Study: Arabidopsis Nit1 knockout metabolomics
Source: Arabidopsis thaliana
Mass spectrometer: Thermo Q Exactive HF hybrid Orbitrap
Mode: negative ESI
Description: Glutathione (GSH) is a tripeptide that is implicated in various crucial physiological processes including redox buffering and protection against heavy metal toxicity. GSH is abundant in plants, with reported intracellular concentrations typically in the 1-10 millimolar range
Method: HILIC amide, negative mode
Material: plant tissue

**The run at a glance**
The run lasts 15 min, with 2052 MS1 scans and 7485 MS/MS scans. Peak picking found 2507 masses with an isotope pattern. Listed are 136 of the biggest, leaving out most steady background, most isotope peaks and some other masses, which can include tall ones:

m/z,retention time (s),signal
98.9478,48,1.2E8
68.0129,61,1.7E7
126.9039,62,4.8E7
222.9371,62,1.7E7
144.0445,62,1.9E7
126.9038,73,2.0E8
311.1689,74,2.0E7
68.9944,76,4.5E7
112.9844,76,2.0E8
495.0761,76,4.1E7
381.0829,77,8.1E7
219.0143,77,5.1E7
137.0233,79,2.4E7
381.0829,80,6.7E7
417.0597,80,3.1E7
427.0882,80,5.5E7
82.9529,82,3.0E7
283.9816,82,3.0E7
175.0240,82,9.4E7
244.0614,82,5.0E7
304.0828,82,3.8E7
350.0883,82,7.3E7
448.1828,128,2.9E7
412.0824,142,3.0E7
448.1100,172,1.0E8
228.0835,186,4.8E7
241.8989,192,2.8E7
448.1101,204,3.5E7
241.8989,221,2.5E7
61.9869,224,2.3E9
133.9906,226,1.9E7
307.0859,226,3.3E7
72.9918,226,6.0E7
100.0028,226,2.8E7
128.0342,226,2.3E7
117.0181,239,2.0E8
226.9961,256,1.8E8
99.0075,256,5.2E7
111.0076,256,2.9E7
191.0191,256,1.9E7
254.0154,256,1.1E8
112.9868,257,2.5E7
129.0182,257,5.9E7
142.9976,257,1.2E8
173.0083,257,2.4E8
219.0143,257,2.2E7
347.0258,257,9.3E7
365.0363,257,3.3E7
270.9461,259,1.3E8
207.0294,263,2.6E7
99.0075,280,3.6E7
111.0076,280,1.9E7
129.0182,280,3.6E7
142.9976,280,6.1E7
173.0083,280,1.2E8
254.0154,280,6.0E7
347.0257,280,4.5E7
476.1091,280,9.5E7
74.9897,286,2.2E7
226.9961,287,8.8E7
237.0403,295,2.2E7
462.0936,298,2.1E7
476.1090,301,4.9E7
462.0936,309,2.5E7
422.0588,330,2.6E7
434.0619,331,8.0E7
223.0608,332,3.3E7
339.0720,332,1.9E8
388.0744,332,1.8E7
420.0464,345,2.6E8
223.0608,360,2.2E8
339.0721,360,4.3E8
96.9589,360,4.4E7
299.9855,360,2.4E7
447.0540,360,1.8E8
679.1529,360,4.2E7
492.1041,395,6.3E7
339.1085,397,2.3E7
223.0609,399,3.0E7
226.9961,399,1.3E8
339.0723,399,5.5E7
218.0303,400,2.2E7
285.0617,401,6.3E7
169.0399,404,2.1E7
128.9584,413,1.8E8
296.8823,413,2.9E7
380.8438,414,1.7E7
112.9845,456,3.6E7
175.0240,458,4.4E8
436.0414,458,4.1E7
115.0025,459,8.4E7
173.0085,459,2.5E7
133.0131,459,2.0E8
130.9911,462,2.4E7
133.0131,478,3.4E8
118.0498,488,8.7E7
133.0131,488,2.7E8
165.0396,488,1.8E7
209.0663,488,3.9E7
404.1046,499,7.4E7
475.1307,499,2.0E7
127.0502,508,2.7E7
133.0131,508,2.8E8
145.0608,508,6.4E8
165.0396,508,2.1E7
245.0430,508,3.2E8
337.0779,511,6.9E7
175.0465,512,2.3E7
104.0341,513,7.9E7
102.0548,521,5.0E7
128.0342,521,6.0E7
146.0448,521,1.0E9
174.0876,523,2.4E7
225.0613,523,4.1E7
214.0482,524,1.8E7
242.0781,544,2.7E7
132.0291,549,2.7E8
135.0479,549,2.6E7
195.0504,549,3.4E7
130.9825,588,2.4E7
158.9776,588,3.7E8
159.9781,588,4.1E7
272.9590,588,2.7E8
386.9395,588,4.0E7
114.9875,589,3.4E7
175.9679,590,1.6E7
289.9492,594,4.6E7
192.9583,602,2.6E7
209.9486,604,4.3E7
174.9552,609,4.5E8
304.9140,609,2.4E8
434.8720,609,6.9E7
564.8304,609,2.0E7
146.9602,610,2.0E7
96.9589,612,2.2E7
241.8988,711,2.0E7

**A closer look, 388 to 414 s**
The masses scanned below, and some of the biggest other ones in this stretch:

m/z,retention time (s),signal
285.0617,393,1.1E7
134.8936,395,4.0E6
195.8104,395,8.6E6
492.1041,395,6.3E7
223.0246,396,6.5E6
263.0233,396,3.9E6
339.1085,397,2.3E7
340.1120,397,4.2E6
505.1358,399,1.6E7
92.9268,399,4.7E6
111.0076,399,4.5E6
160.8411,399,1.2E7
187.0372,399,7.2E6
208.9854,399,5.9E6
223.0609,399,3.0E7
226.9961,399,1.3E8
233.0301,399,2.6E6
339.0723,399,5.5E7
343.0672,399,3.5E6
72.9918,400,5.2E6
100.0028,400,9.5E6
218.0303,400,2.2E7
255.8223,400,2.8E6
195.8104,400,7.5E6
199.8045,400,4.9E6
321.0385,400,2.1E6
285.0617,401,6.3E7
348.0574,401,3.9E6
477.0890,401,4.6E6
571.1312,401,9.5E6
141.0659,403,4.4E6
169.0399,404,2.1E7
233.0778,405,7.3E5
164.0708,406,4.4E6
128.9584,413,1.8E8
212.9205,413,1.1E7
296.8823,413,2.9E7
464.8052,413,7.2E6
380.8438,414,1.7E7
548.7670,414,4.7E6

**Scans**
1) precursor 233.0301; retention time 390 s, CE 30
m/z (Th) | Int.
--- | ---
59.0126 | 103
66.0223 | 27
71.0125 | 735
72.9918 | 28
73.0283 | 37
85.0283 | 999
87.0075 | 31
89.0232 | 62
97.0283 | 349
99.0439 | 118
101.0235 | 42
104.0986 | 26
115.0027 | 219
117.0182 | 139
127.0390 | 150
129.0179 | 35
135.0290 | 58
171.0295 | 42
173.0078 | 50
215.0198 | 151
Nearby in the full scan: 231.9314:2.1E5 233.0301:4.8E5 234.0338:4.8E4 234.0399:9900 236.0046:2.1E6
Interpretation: Likely formula C8H10O8 ([M-H]-, ion C8H9O8-). Confidence 0.98.
Peak assignments: 59.0126 = C2H3O2- loss of C6H6O6 | 71.0125 = C3H3O2- loss of C5H6O6 | 85.0283 = C4H5O2- loss of C4H4O6 | 89.0232 = C3H5O3- loss of C5H4O5 | 97.0283 = C5H5O2- loss of C3H4O6 | 99.0439 = C5H7O2- loss of C3H2O6 | 101.0235 = C4H5O3- loss of C4H4O5 | 115.0027 = C4H3O4- loss of C4H6O4 | 117.0182 = C4H5O4- loss of C4H4O4 | 127.0390 = C6H7O3- loss of C2H2O5 | 135.0290 = C4H7O5- loss of C4H2O3 | 173.0078 = C6H5O6- loss of C2H4O2

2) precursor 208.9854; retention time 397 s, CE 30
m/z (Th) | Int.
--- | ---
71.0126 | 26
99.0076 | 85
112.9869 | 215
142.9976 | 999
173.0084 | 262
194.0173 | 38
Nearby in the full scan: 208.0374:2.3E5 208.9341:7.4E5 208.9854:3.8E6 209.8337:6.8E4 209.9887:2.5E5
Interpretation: [M+Cl]- of C6H6O6; a weak lead is Dehydroascorbic acid, O=C1OC(C(O)CO)C(=O)C1=O or something close to it. Confidence 0.56.
Peak assignments: 99.0076 = C4H3O3- loss of C2H3ClO3 | 112.9869 = C4HO4- loss of C2H5ClO2 | 142.9976 = C5H3O5- loss of CH3ClO | 173.0084 = C6H5O6- loss of HCl
Possible structures for C6H6O6 [M+Cl]- (probability): 40% Dehydroascorbic acid, O=C1OC(C(O)CO)C(=O)C1=O | 60% other

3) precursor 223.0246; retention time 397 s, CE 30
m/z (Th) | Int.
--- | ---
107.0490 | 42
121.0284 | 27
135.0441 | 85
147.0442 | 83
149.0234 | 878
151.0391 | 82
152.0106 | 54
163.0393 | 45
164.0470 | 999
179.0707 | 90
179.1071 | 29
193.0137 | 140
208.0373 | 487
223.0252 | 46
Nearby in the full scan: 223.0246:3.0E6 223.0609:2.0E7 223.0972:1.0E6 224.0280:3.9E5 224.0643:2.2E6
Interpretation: Likely formula C10H8O6 ([M-H]-, ion C10H7O6-). Much of the strong signal is not assigned to this ion. The spectrum may be mixed.

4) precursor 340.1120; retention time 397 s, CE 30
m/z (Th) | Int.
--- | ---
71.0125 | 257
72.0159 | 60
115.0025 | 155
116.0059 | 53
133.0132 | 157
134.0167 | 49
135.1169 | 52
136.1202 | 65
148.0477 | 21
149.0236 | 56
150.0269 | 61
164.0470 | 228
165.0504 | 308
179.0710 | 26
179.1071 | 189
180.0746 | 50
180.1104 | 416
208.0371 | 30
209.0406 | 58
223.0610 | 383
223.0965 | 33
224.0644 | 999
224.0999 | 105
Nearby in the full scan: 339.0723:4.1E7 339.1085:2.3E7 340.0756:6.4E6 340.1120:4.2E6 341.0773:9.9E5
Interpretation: Ion formula probably C16H19O8-. What was isolated is the M+1 isotope of that ion. The spectrum may be mixed.

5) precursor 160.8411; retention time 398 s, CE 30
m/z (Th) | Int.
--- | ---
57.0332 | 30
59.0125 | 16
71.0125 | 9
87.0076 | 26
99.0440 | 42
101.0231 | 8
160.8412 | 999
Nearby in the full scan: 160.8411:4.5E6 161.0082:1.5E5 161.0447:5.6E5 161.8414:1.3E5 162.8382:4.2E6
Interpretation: No confident formula. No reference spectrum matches.

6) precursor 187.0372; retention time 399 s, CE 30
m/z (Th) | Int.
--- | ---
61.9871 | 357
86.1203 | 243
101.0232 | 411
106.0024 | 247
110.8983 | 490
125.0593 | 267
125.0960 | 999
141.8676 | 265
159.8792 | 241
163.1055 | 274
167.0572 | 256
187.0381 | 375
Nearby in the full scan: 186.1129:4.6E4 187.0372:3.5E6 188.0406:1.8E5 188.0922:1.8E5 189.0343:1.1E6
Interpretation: Likely inorganic or metal-containing ion. This scan alone may not settle the call. Confidence 0.78.

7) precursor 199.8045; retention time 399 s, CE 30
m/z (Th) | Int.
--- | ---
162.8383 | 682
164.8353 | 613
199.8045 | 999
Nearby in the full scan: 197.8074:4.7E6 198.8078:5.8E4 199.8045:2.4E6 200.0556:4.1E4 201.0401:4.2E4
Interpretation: Likely inorganic or metal-containing ion. This scan alone may not settle the call. Confidence 0.78.

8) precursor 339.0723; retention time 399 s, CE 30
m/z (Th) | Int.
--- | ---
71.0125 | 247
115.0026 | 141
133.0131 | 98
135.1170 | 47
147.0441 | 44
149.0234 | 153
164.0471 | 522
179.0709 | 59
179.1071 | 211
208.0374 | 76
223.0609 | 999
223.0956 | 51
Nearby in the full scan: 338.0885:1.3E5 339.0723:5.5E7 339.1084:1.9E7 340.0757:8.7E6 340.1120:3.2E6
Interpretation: Likely Sinapoyl malate, COc1cc(C=CC(=O)OC(CC(=O)O)C(=O)O)cc(OC)c1O (C15H16O9, [M-H]-).

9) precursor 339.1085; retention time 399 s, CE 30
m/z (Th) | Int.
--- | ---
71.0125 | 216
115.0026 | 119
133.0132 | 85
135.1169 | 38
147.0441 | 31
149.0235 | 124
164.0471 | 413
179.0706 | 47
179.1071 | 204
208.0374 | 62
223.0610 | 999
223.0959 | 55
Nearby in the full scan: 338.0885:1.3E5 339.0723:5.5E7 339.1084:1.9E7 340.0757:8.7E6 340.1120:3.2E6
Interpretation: Likely formula C16H20O8 ([M-H]-, ion C16H19O8-). Confidence 0.85. The spectrum may be mixed.
Peak assignments: 71.0125 = C3H3O2- | 115.0026 = C4H3O4- | 133.0132 = C4H5O5- | 149.0235 = C8H5O3- loss of C8H14O5 | 164.0471 = C9H8O3-• | 179.0706 = C10H11O3- loss of C6H8O5 | 179.1071 = C11H15O2- loss of C5H4O6 | 223.0959 = C12H15O4- loss of C4H4O4

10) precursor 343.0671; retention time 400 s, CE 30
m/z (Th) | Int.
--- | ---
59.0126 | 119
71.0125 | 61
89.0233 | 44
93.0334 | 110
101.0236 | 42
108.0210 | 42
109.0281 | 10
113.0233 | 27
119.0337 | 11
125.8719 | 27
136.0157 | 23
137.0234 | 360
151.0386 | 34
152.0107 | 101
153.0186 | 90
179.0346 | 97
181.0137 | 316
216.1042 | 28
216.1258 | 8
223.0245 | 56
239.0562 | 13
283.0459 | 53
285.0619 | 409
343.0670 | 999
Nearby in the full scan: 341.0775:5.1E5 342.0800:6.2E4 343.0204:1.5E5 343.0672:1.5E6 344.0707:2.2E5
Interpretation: Losses from the precursor: C6H10O5 to 181.0137. By mass alone: 113.0233 C5H5O3-, 101.0236 C4H5O3-, 89.0233 C3H5O3-, 71.0125 C3H3O2-, 59.0126 C2H3O2-. No confident formula. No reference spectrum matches.

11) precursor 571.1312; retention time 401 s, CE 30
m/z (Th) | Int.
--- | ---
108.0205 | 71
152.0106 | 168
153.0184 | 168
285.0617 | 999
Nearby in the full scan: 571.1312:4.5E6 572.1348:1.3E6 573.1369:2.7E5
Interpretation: The ion is C24H27O16-.

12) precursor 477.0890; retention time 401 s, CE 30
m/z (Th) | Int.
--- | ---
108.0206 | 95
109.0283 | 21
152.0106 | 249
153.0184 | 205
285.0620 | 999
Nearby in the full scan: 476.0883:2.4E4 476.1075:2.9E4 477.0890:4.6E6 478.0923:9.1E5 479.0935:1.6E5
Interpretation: Tentative formulas, best first: C19H25O10S2- 0.12; C22H21O10S- 0.11. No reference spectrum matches.

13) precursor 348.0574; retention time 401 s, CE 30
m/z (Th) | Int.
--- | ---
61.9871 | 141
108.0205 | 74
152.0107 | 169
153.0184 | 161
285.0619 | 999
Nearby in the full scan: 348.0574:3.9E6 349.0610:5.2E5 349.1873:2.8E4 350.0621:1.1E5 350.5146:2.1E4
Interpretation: No confident formula. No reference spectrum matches.

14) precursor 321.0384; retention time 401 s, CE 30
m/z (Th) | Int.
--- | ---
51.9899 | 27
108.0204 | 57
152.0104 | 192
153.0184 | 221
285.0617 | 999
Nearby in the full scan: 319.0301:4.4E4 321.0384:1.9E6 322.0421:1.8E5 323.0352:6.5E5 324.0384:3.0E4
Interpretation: Ion formula probably C12H14ClO8-.

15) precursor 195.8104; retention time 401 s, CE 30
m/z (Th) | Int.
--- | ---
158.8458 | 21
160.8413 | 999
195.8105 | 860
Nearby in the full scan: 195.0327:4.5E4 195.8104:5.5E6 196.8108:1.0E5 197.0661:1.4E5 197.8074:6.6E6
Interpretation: Likely inorganic or metal-containing ion. Confidence 0.80.

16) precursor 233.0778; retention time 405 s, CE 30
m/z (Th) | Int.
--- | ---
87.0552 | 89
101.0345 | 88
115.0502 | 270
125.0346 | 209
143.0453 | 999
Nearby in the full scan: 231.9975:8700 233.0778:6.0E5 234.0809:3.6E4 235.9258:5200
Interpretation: [M-H]- of C8H14N2O6; best candidate, uncertain: O=CNCC(=O)NC1OC(CO)C(O)C1O. Confidence 0.54. Class: Carboxylic acids and derivatives.
Peak assignments: 87.0552 = C3H7N2O- loss of C5H6O5 | 101.0345 = C3H5N2O2- loss of C5H8O4 | 115.0502 = C4H7N2O2- loss of C4H6O4 | 125.0346 = C5H5N2O2- loss of C3H8O4 | 143.0453 = C5H7N2O3- loss of C3H6O3
Possible structures for C8H14N2O6 [M-H]- (probability): 54% O=CNCC(=O)NC1OC(CO)C(O)C1O | 3% NC(=O)CN(C=O)C1OC(CO)C(O)C1O | 3% O=CNCC(=O)NC1OCC(O)C(O)C1O (in silico) | 40% other

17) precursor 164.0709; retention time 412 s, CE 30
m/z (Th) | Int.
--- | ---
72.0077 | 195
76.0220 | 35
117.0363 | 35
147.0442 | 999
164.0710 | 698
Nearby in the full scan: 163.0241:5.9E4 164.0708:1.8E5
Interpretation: Likely formula C9H11NO2 ([M-H]-, ion C9H10NO2-). Confidence 0.78.
Peak assignments: 72.0077 = C2H2NO2- loss of C7H8 | 147.0442 = C9H7O2- loss of NH3 | 164.0710 = precursor
Possible structures for C9H11NO2 [M-H]- (probability): 32% Phenylalanine, NC(Cc1ccccc1)C(=O)O | 68% other

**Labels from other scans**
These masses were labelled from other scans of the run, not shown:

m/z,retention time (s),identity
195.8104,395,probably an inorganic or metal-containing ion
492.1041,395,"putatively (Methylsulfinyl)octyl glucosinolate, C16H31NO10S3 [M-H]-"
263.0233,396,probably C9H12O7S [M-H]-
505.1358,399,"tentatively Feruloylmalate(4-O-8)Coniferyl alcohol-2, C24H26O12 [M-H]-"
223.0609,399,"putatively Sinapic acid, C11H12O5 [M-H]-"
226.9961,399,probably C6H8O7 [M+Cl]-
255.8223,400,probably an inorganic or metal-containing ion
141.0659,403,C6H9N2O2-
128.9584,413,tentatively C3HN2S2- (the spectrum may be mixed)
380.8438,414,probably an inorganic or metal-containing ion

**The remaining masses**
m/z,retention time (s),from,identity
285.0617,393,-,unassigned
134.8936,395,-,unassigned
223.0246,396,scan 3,probably C10H8O6 [M-H]- (the spectrum may be mixed)
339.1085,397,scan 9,probably C16H20O8 [M-H]- (the spectrum may be mixed)
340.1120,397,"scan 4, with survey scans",probably an isotope peak of 339.1085
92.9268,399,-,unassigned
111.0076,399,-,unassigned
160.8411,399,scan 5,unassigned
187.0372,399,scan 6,probably an inorganic or metal-containing ion
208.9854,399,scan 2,"tentatively Dehydroascorbic acid or an isomer, C6H6O6 [M+Cl]-"
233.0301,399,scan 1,probably C8H10O8 [M-H]-
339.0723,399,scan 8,"likely Sinapoyl malate, C15H16O9 [M-H]-"
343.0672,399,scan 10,unassigned
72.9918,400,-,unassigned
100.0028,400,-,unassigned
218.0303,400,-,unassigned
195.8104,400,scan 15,probably an inorganic or metal-containing ion
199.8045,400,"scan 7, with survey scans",probably an isotope peak of 197.8074
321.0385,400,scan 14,"tentatively C12H14ClO8-, which with 285.0617, 348.0574 and 571.1312 fits [M+Cl]- of C12H14O8"
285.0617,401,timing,probably [M-H]- of the molecule that gives 321.0385 (tentatively C12H14O8)
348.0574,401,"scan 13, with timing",probably [M+NO3]- of the molecule that gives 321.0385 (tentatively C12H14O8)
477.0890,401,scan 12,unassigned
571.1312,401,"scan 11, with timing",probably [2M-H]- of the molecule that gives 321.0385 (tentatively C12H14O8)
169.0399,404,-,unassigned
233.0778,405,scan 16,"tentatively O=CNCC(=O)NC1OC(CO)C(O)C1O, C8H14N2O6 [M-H]-"
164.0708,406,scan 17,probably C9H11NO2 [M-H]-
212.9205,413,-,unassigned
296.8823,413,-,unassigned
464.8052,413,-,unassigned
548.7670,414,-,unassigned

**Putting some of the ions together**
- At 400 s, 4 masses probably come from one molecule, C12H14O8: 321.0385 [M+Cl]-, 285.0617 [M-H]-, 348.0574 [M+NO3]- and 571.1312 [2M-H]-.